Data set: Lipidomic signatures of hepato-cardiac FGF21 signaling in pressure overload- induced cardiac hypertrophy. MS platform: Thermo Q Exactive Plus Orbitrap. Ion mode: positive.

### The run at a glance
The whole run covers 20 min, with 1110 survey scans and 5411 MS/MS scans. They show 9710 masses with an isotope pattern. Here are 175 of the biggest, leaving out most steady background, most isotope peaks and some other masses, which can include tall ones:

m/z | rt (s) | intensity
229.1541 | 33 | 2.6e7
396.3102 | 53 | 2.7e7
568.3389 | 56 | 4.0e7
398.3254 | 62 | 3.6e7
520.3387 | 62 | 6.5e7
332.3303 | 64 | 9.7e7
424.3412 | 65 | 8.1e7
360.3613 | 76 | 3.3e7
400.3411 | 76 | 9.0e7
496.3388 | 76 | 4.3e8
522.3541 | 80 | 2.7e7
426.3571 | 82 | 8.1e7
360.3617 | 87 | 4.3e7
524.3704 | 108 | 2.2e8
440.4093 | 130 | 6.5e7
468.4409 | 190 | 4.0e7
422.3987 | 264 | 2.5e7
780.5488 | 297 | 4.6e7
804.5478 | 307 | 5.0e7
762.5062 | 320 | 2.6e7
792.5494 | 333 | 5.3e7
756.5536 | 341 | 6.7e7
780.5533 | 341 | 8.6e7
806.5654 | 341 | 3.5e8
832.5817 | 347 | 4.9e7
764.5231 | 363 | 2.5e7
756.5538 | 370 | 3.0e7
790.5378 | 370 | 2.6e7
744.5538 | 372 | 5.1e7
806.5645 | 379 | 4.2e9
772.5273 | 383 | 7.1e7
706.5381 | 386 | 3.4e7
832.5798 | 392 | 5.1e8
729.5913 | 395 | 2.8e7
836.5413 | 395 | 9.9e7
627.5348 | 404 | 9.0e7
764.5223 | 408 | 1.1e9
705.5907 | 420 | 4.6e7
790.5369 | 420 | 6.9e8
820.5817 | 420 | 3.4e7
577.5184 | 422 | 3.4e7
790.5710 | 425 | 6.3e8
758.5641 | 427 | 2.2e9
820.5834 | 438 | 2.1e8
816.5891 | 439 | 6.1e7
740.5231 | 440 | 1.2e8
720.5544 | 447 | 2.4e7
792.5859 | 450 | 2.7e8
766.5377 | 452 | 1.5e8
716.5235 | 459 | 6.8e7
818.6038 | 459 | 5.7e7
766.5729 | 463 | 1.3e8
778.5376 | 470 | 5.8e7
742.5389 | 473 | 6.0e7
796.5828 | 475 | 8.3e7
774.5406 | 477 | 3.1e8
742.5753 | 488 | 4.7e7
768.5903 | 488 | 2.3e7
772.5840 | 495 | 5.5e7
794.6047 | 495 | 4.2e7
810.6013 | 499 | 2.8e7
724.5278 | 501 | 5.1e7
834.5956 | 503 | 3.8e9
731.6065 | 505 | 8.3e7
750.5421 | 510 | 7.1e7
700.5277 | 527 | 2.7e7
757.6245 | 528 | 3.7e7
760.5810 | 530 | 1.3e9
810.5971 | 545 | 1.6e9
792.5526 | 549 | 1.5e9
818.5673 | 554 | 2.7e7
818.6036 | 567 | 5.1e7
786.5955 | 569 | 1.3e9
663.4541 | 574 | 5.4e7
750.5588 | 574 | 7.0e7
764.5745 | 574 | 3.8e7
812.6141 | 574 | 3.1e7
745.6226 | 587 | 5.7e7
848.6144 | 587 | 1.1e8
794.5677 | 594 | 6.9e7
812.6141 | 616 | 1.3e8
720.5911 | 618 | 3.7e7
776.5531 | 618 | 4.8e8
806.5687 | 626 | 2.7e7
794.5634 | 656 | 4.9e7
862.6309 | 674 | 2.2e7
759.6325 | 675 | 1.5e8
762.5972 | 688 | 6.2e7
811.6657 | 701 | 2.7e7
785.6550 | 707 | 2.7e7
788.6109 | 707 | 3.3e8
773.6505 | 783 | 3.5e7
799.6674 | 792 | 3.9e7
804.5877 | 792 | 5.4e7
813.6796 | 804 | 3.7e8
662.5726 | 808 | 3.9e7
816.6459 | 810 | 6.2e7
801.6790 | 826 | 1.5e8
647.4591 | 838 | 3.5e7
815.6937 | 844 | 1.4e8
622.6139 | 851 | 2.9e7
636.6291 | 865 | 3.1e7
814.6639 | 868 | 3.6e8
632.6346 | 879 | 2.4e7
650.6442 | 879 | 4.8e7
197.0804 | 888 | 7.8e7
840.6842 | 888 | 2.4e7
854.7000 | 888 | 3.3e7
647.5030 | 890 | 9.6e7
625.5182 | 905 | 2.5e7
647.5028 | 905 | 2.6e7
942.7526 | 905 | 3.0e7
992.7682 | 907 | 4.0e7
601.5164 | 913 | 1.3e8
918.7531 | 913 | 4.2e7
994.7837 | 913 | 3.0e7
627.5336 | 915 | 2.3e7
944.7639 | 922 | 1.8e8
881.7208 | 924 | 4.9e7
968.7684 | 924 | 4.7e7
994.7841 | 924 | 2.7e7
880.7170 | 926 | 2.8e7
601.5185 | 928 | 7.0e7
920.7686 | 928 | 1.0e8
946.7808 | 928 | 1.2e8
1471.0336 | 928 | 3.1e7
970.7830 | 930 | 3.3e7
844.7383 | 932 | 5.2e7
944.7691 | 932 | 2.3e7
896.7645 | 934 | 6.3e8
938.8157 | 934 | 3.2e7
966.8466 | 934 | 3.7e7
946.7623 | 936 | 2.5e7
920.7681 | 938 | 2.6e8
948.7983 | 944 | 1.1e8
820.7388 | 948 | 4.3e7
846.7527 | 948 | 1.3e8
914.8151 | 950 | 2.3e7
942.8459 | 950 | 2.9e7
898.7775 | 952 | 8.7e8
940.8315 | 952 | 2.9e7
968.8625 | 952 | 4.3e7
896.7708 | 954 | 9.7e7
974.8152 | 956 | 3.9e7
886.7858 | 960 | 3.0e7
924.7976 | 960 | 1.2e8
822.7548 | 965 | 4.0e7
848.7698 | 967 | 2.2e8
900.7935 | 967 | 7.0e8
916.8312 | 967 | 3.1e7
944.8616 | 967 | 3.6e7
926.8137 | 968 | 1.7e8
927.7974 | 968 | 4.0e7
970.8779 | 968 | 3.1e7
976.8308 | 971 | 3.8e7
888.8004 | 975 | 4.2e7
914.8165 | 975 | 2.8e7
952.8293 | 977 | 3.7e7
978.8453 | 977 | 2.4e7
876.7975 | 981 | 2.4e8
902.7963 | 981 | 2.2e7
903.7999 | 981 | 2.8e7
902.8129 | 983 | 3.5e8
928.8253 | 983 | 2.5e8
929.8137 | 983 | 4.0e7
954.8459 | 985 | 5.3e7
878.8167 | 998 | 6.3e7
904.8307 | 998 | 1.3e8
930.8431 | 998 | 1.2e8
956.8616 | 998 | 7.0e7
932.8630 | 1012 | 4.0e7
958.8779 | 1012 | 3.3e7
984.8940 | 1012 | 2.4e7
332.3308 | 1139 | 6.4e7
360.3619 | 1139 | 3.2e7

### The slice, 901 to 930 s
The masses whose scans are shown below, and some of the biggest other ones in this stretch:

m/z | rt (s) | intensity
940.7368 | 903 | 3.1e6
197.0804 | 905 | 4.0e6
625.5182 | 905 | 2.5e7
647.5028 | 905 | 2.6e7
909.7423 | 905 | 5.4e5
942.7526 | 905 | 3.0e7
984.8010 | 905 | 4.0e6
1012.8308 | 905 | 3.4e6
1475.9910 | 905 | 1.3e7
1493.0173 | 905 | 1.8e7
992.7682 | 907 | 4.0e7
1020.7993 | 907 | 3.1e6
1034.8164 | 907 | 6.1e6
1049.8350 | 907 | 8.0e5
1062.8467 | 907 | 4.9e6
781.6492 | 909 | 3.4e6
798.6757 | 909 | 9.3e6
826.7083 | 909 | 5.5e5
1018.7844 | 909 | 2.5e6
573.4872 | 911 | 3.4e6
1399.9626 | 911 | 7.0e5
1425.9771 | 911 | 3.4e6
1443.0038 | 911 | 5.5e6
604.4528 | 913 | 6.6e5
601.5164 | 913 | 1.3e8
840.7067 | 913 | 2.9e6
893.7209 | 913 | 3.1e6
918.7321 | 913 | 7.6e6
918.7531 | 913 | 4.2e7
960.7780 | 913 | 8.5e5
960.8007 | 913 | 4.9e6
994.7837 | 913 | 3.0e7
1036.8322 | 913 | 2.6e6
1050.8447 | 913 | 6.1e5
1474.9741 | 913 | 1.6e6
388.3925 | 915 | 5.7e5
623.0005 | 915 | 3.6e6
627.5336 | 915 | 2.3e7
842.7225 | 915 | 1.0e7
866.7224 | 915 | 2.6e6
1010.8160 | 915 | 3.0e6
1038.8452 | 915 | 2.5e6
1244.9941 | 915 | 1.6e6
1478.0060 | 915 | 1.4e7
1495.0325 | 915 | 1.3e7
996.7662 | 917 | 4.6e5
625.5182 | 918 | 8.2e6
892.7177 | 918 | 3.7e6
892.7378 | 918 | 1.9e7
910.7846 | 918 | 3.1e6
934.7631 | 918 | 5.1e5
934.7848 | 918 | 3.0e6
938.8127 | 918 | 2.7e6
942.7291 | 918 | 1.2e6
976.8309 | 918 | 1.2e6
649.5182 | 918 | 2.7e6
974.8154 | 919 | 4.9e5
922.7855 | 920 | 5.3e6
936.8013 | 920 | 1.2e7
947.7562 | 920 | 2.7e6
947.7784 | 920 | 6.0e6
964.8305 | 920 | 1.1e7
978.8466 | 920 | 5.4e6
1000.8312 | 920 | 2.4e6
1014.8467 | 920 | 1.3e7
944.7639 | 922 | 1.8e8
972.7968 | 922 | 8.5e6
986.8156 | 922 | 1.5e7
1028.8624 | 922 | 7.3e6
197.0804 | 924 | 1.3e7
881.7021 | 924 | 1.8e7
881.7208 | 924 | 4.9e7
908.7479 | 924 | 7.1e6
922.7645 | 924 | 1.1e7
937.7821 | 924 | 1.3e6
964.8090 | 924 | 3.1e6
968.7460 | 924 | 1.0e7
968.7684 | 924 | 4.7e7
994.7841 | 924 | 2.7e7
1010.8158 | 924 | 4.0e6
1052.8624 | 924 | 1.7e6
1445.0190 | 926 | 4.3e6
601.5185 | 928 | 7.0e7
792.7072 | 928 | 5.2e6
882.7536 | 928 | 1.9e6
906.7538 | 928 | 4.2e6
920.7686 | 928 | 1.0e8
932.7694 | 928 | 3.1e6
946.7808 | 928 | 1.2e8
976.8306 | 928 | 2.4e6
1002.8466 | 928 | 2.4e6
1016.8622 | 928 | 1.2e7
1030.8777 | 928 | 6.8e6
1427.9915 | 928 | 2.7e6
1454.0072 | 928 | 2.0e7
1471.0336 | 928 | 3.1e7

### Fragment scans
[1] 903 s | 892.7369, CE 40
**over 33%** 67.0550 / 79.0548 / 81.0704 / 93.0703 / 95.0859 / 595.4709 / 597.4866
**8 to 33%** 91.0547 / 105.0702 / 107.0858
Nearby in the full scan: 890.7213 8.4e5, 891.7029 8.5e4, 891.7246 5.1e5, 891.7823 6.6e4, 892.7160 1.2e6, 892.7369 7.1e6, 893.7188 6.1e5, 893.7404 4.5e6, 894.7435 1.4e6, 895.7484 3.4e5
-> Lipid: TG 54:8 (C57H94O6, [M+NH4]+).
Fragment ions: m/z 67.0550 C5H7+; m/z 79.0548 C6H7+; m/z 81.0704 C6H9+; m/z 91.0547 C7H7+; m/z 93.0703 C7H9+; m/z 95.0859 C7H11+; m/z 105.0702 C8H9+; m/z 107.0858 C8H11+; m/z 595.4709 C39H63O4+; m/z 597.4866 C39H65O4+

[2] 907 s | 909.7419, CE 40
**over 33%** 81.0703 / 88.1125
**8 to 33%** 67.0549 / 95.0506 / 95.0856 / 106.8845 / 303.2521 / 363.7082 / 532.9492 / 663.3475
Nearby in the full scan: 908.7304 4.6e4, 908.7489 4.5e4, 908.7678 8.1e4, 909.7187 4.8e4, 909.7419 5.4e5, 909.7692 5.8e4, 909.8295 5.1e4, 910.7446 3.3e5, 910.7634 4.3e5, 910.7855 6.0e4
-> Fragments with one fitting formula: 95.0856 C7H11+, 88.1125 C5H14N+, 81.0703 C6H9+, 67.0549 C5H7+.

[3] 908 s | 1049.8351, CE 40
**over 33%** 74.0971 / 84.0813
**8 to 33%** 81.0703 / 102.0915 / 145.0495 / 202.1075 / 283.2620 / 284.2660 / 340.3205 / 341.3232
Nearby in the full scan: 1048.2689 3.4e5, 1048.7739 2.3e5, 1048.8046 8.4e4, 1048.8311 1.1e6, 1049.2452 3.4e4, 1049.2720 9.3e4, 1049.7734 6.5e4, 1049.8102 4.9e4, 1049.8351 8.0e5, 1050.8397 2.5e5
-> Fragments with one fitting formula: 84.0813 C5H10N+, 81.0703 C6H9+, 74.0971 C4H12N+.

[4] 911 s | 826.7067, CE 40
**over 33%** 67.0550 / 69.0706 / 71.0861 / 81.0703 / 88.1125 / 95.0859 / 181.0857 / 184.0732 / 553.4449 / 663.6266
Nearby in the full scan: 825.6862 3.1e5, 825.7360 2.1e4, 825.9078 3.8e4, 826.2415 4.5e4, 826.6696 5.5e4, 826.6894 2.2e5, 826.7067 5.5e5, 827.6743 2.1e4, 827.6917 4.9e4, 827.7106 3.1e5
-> Fragments with one fitting formula: 95.0859 C7H11+, 88.1125 C5H14N+, 81.0703 C6H9+, 71.0861 C5H11+, 69.0706 C5H9+, 67.0550 C5H7+.

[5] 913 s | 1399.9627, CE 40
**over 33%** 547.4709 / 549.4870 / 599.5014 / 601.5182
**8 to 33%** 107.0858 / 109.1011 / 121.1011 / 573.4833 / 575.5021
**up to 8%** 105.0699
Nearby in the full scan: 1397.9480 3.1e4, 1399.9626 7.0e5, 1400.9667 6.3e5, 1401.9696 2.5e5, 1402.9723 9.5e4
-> Composition C77H141O17P2+; not identified further. Some main peaks are unassigned, so the spectrum may be mixed.

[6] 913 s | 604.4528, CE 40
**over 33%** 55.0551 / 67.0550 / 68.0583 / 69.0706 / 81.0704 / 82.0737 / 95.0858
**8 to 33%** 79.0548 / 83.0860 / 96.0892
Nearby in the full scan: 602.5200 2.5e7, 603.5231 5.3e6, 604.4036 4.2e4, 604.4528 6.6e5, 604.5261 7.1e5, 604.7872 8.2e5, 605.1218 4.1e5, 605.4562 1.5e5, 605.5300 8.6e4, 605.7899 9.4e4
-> Fragments with one fitting formula: 95.0858 C7H11+, 83.0860 C6H11+, 81.0704 C6H9+, 79.0548 C6H7+, 69.0706 C5H9+, 67.0550 C5H7+, 55.0551 C4H7+. Formula candidates: C36H62NO6+, score 0.14. The spectrum may be mixed.

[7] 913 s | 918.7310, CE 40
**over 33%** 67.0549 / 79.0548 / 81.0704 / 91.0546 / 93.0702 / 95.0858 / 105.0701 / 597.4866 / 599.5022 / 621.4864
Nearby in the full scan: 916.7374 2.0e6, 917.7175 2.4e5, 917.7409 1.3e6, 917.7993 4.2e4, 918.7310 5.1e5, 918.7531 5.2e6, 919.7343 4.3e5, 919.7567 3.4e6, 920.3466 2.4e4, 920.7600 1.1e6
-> Fragments with one fitting formula: 105.0701 C8H9+, 95.0858 C7H11+, 93.0702 C7H9+, 91.0546 C7H7+, 81.0704 C6H9+, 79.0548 C6H7+, 67.0549 C5H7+. The spectrum may be mixed.

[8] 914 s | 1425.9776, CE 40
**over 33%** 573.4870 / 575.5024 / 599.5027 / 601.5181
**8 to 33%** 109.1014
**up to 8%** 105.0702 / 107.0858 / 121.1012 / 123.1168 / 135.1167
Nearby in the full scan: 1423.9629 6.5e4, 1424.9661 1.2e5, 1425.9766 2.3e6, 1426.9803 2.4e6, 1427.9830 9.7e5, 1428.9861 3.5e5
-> Composition C79H143O17P2+; not identified further. Some main peaks are unassigned, so the spectrum may be mixed.

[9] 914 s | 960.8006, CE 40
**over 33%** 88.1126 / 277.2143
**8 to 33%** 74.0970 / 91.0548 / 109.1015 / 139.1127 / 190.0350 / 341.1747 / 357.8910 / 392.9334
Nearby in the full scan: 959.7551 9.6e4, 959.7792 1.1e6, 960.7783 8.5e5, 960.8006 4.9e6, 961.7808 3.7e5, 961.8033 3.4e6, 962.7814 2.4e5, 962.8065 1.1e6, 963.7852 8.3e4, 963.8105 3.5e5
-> Ion formula probably C62H106NO6+. Class: Glycerolipids.
Fragment ions: m/z 91.0548 C7H7+; m/z 109.1015 C8H13+; m/z 139.1127 C9H15O+; m/z 190.0350 C6H8NO6+; m/z 341.1747 C21H25O4+

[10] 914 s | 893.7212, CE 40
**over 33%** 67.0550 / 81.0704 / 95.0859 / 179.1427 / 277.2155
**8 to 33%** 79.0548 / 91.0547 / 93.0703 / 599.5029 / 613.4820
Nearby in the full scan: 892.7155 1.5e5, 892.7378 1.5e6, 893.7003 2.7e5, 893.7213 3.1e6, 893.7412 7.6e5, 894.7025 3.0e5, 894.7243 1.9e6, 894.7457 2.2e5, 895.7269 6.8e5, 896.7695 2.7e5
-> Ion formula probably C55H98NaO7+.
Fragment ions: m/z 67.0550 C5H7+; m/z 79.0548 C6H7+; m/z 81.0704 C6H9+; m/z 91.0547 C7H7+; m/z 93.0703 C7H9+; m/z 95.0859 C7H11+; m/z 179.1427 C12H19O+

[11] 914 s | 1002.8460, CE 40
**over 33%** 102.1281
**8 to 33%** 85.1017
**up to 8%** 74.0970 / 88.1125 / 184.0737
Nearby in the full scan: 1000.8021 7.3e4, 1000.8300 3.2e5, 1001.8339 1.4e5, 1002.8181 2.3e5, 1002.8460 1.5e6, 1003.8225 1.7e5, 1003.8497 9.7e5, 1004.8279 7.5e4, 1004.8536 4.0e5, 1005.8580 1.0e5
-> Fragments with one fitting formula: 102.1281 C6H16N+, 85.1017 C6H13+.

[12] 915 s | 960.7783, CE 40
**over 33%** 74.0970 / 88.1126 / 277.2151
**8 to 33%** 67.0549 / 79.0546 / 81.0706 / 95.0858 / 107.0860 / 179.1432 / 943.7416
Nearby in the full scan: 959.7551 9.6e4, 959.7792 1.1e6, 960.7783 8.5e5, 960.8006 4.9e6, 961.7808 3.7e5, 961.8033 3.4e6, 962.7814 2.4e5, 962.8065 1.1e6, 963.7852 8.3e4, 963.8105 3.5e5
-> Fragments with one fitting formula: 107.0860 C8H11+, 95.0858 C7H11+, 88.1126 C5H14N+, 81.0706 C6H9+, 79.0546 C6H7+, 74.0970 C4H12N+, 67.0549 C5H7+. The spectrum may be mixed.

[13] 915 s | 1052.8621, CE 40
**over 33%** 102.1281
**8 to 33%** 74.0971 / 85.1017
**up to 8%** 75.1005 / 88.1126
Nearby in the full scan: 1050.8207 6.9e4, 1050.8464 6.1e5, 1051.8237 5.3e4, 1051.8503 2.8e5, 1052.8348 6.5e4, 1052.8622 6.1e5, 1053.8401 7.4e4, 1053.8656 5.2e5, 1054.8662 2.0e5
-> Fragments with one fitting formula: 102.1281 C6H16N+, 85.1017 C6H13+, 74.0971 C4H12N+.

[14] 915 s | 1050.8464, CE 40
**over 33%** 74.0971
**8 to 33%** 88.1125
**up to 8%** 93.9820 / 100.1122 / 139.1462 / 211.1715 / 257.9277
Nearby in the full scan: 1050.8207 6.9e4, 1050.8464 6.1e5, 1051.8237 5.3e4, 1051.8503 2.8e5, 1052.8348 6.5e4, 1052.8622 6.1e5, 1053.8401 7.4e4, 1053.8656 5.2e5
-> Fragments with one fitting formula: 88.1125 C5H14N+, 74.0971 C4H12N+.

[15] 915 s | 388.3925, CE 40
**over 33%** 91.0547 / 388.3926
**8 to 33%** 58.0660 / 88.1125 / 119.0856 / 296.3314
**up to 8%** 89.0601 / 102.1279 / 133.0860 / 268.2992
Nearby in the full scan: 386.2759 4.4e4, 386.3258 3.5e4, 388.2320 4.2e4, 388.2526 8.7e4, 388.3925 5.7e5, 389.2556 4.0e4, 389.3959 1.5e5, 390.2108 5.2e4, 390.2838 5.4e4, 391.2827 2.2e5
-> [M]+ of C27H50N; probably N-Benzyldimethylstearyl ammonium, CCCCCCCCCCCCCCCCCC[N+](C)(C)Cc1ccccc1 or a near isomer.
Fragment ions: m/z 58.0660 C3H8N+; m/z 88.1125 C5H14N+; m/z 91.0547 C7H7+; m/z 119.0856 C9H11+; m/z 268.2992 C18H38N+; m/z 296.3314 C20H42N+; m/z 388.3926 C27H50N+ precursor

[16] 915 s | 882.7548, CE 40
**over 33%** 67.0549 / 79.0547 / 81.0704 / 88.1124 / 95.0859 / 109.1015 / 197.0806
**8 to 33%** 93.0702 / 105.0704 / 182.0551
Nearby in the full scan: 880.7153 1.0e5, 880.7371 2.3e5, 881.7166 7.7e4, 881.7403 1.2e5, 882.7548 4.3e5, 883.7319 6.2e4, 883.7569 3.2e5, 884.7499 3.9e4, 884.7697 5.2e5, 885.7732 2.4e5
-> Ion formula probably C56H100NO6+.
Fragment ions: m/z 67.0549 C5H7+; m/z 79.0547 C6H7+; m/z 81.0704 C6H9+; m/z 93.0702 C7H9+; m/z 95.0859 C7H11+; m/z 105.0704 C8H9+; m/z 109.1015 C8H13+; m/z 197.0806 C10H13O4+

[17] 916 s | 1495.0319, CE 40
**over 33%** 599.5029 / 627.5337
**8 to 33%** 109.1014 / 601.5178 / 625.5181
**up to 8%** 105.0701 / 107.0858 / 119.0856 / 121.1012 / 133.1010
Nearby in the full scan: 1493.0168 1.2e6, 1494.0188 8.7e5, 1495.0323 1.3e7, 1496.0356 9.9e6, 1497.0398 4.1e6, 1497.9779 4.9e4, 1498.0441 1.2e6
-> Ion formula probably C83H150NO17P2+. Some main peaks are unassigned, so the spectrum may be mixed.

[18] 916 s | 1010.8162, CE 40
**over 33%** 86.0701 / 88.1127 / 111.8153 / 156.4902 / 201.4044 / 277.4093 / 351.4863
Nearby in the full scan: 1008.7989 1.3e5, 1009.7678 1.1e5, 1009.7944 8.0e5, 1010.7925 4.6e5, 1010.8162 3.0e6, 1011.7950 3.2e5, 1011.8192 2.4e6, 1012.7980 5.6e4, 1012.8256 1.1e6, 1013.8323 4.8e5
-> Ion formula probably C66H108NO6+. This scan alone may not settle the call. Some main peaks are unassigned, so the spectrum may be mixed.

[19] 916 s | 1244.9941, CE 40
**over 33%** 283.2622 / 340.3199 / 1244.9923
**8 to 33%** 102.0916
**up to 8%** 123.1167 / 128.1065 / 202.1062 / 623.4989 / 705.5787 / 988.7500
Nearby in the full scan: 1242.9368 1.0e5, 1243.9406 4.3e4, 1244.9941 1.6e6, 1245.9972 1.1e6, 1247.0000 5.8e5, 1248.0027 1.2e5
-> Fragments with one fitting formula: 123.1167 C9H15+.

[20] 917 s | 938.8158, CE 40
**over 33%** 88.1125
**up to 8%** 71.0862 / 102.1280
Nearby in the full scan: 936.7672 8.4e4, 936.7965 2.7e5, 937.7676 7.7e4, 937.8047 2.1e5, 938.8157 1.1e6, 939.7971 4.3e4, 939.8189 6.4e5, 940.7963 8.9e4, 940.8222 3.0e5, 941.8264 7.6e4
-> Ion formula probably C60H108NO6+. Class: Glycerolipids.

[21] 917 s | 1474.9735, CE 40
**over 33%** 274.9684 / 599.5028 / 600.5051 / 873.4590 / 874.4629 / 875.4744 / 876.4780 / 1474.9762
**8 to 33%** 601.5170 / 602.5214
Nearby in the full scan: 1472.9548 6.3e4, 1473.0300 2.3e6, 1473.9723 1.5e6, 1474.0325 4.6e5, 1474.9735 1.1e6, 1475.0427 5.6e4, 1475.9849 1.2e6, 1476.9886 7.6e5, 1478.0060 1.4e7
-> Composition C81H144NaO17P2+; not identified further. The selected precursor is its M+1 isotope peak.

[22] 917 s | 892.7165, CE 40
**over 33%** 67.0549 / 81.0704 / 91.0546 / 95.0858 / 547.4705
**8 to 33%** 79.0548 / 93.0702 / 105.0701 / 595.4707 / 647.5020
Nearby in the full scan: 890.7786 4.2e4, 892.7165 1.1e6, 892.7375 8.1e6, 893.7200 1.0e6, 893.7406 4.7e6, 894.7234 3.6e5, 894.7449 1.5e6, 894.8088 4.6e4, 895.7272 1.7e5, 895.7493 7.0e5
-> Fragments with one fitting formula: 105.0701 C8H9+, 95.0858 C7H11+, 93.0702 C7H9+, 91.0546 C7H7+, 81.0704 C6H9+, 79.0548 C6H7+, 67.0549 C5H7+. The spectrum may be mixed.

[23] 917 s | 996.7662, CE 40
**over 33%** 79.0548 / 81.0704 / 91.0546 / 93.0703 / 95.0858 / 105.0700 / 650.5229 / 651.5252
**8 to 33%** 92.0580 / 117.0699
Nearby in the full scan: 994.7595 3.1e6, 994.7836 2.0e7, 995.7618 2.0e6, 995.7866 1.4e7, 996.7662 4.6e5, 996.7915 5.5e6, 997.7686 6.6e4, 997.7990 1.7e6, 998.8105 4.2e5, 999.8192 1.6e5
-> Fragments with one fitting formula: 117.0699 C9H9+, 105.0700 C8H9+, 95.0858 C7H11+, 93.0703 C7H9+, 91.0546 C7H7+, 81.0704 C6H9+, 79.0548 C6H7+. The spectrum may be mixed.

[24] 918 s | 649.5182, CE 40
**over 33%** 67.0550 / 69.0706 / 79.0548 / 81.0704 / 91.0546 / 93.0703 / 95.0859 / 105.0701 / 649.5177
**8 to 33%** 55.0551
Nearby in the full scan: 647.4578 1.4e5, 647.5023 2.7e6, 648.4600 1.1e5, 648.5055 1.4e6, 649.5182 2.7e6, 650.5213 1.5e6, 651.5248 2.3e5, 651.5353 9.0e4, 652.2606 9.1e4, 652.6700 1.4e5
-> Likely formula C43H70O5 ([M+H-H2O]+, ion C43H69O4+). Class: Glycerolipids.
Fragment ions: m/z 55.0551 C4H7+; m/z 67.0550 C5H7+; m/z 69.0706 C5H9+; m/z 79.0548 C6H7+; m/z 81.0704 C6H9+; m/z 91.0546 C7H7+; m/z 93.0703 C7H9+; m/z 95.0859 C7H11+; m/z 105.0701 C8H9+; m/z 649.5177 C43H69O4+ precursor

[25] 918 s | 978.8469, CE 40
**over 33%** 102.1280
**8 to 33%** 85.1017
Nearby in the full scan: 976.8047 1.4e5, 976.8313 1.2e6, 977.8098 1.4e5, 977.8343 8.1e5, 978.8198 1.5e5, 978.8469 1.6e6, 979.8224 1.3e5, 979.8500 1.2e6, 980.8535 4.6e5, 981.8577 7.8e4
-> Ion formula probably C63H112NO6+.
Fragment ions: m/z 85.1017 C6H13+

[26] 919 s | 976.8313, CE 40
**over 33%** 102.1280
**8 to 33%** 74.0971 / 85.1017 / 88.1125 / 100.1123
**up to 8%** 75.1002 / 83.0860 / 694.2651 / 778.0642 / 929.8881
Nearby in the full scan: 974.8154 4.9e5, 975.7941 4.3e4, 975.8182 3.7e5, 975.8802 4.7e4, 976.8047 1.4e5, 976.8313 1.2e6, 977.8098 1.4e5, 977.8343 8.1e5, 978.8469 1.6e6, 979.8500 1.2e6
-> Ion formula probably C63H110NO6+.
Fragment ions: m/z 85.1017 C6H13+

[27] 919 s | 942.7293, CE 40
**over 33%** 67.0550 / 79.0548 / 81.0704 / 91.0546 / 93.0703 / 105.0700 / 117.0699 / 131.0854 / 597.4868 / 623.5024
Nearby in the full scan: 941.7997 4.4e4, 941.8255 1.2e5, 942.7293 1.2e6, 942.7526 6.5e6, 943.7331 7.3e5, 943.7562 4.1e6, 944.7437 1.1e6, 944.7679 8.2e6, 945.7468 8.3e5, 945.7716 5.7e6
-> Fragments with one fitting formula: 131.0854 C10H11+, 117.0699 C9H9+, 105.0700 C8H9+, 93.0703 C7H9+, 91.0546 C7H7+, 81.0704 C6H9+, 79.0548 C6H7+, 67.0550 C5H7+. The spectrum may be mixed.

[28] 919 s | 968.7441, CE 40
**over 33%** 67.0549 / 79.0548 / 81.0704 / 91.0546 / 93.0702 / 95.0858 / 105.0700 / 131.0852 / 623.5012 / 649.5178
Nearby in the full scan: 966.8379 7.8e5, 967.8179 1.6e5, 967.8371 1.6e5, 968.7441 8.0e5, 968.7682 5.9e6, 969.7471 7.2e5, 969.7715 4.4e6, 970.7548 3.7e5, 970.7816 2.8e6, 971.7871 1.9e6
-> Fragments with one fitting formula: 131.0852 C10H11+, 105.0700 C8H9+, 95.0858 C7H11+, 93.0702 C7H9+, 91.0546 C7H7+, 81.0704 C6H9+, 79.0548 C6H7+, 67.0549 C5H7+. The spectrum may be mixed.

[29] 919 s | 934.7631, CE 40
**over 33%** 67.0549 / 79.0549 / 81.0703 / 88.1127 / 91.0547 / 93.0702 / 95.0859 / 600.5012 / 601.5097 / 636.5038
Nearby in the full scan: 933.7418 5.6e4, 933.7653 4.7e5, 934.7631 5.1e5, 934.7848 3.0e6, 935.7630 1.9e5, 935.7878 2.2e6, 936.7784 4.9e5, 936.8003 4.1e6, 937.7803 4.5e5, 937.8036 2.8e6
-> Fragments with one fitting formula: 95.0859 C7H11+, 93.0702 C7H9+, 91.0547 C7H7+, 88.1127 C5H14N+, 81.0703 C6H9+, 79.0549 C6H7+, 67.0549 C5H7+. The spectrum may be mixed.

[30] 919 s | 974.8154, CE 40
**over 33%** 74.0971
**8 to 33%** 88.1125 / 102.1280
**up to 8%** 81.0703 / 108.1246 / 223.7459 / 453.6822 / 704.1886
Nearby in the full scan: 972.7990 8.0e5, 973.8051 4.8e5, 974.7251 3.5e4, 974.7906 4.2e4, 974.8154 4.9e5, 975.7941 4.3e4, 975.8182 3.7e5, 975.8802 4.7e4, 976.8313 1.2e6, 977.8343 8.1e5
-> Ion formula probably C63H108NO6+. Class: Glycerolipids.

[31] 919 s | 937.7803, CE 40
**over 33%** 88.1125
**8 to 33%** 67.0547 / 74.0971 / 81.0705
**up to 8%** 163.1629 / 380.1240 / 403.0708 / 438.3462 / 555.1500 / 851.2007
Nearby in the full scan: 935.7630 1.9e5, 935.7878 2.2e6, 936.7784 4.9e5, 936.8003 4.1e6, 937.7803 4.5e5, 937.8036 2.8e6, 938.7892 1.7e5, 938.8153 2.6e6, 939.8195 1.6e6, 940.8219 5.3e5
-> Ion formula probably C55H105N2O9+. The spectrum may be mixed.
Fragment ions: m/z 67.0547 C5H7+; m/z 74.0971 C4H12N+; m/z 81.0705 C6H9+; m/z 88.1125 C5H14N+

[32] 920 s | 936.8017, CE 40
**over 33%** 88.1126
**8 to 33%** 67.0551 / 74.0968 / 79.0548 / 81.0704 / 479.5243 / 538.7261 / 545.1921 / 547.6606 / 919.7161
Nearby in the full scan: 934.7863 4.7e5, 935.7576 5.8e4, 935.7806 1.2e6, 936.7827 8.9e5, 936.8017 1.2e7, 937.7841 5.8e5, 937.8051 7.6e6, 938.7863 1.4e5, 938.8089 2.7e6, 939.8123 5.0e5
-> Ion formula probably C60H106NO6+.
Fragment ions: m/z 67.0551 C5H7+; m/z 74.0968 C4H12N+; m/z 79.0548 C6H7+; m/z 81.0704 C6H9+; m/z 88.1126 C5H14N+
Candidates for C60H105NO6 [M+H]+, with the chance of each: 9% CCCCCC=CCC=CCCCCCCCCOCC(CN1CCC2(CC1)OCCCO2)OCCOCCOC1CCC2(C)C(=CCC3C2CCC2(C)C(C(C)CCCC(C)C)CCC32)C1; 4% CCCCCC=CCC=CCCCCCCCCOCC(CN1CCC2OC(C)(C)OC2C1)OCCOCCOC1CCC2(C)C(=CCC3C2CCC2(C)C(C(C)CCCC(C)C)CCC32)C1; 87% something else

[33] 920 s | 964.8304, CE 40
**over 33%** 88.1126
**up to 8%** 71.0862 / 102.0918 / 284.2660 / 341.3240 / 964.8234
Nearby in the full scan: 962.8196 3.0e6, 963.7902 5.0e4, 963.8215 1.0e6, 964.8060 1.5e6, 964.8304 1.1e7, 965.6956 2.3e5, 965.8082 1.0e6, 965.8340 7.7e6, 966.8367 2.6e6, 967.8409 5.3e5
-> Ion formula probably C62H110NO6+.
Fragment ions: m/z 88.1126 C5H14N+

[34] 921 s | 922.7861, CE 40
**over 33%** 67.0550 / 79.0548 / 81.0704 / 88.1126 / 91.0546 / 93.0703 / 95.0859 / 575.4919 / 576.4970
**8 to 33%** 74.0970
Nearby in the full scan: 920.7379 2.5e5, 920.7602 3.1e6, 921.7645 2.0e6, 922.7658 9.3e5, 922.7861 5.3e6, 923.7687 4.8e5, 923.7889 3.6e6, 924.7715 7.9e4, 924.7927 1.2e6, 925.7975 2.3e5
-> Ion formula probably C59H104NO6+.
Fragment ions: m/z 67.0550 C5H7+; m/z 79.0548 C6H7+; m/z 81.0704 C6H9+; m/z 91.0546 C7H7+; m/z 93.0703 C7H9+; m/z 95.0859 C7H11+; m/z 575.4919 C36H65NO4+•; m/z 576.4970 C36H66NO4+

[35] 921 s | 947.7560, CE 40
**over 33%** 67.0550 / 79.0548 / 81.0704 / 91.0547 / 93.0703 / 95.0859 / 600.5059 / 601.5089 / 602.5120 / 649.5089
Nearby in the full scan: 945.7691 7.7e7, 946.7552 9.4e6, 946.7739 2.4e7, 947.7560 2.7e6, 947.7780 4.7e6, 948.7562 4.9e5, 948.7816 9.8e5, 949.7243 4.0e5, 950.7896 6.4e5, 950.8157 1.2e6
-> Fragments with one fitting formula: 95.0859 C7H11+, 93.0703 C7H9+, 91.0547 C7H7+, 81.0704 C6H9+, 79.0548 C6H7+, 67.0550 C5H7+. The spectrum may be mixed.

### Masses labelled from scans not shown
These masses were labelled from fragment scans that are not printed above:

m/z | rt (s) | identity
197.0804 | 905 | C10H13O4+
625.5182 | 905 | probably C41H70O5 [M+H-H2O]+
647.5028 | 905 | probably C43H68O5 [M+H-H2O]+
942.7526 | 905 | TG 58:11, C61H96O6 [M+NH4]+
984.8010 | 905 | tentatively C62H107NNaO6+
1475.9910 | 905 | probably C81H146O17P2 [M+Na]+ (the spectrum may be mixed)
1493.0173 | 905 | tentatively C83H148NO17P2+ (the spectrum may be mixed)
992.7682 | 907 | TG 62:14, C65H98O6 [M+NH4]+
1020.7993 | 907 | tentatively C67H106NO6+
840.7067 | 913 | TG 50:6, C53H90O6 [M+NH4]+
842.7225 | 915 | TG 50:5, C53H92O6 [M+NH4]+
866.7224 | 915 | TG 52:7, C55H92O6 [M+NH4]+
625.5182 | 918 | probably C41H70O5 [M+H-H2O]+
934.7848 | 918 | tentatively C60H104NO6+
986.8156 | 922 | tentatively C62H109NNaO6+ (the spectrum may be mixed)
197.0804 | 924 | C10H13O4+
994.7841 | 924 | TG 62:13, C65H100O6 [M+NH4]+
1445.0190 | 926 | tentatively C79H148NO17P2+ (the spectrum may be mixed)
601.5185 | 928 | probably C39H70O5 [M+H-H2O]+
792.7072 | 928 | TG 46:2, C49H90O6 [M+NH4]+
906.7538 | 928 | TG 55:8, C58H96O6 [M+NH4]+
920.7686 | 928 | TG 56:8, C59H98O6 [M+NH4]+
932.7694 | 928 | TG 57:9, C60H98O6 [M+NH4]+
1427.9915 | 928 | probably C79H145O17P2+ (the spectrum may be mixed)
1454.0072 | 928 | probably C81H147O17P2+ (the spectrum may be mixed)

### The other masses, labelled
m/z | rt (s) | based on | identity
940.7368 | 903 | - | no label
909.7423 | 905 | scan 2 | no label
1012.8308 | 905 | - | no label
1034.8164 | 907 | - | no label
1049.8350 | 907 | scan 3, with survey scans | probably an isotope peak of 1048.8308
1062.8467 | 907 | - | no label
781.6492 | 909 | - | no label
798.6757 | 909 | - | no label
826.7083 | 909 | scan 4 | no label
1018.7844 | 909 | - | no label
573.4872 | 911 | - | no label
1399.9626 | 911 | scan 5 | probably C77H141O17P2+ (the spectrum may be mixed)
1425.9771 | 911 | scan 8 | probably C79H143O17P2+ (the spectrum may be mixed)
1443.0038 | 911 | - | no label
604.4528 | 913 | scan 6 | no label
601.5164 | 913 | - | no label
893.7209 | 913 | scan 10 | tentatively C55H98NaO7+
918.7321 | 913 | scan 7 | no label
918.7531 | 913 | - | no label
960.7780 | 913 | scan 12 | no label
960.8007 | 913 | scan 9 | tentatively C62H106NO6+
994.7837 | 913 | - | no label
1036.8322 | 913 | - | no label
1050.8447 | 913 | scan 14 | no label
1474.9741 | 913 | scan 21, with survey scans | probably an isotope peak of 1473.9723
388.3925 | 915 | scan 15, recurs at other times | likely N-Benzyldimethylstearyl ammonium or an isomer, C27H50N [M]+, usually a lab contaminant (perhaps background, or a peak's tail)
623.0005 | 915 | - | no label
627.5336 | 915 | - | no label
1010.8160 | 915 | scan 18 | tentatively C66H108NO6+ (the spectrum may be mixed)
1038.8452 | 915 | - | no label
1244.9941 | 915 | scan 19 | no label
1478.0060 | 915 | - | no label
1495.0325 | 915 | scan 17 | tentatively C83H150NO17P2+ (the spectrum may be mixed)
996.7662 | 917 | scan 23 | no label
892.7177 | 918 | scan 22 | no label
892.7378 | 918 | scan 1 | TG 54:8, C57H94O6 [M+NH4]+
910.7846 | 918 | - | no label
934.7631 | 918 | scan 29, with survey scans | probably an isotope peak of 932.7699
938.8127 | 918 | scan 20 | tentatively C60H108NO6+
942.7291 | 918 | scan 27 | no label
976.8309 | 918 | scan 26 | tentatively C63H110NO6+
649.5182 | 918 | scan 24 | probably C43H70O5 [M+H-H2O]+
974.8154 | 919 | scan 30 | tentatively C63H108NO6+
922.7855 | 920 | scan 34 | tentatively C59H104NO6+
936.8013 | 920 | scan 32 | tentatively C60H106NO6+
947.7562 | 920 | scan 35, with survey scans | probably an isotope peak of 944.7639
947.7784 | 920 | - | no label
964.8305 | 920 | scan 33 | tentatively C62H110NO6+
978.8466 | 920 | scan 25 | tentatively C63H112NO6+
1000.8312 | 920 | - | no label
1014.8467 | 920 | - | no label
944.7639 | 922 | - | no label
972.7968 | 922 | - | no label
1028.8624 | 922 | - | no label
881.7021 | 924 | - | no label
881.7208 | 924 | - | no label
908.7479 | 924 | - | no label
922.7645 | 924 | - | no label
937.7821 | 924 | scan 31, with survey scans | probably an isotope peak of 936.7798, and not the ion that its scan alone suggests
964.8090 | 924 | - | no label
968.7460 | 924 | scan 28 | no label
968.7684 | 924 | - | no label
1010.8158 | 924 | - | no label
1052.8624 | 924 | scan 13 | no label
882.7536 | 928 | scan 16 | tentatively C56H100NO6+
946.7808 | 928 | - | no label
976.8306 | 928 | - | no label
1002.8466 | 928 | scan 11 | no label
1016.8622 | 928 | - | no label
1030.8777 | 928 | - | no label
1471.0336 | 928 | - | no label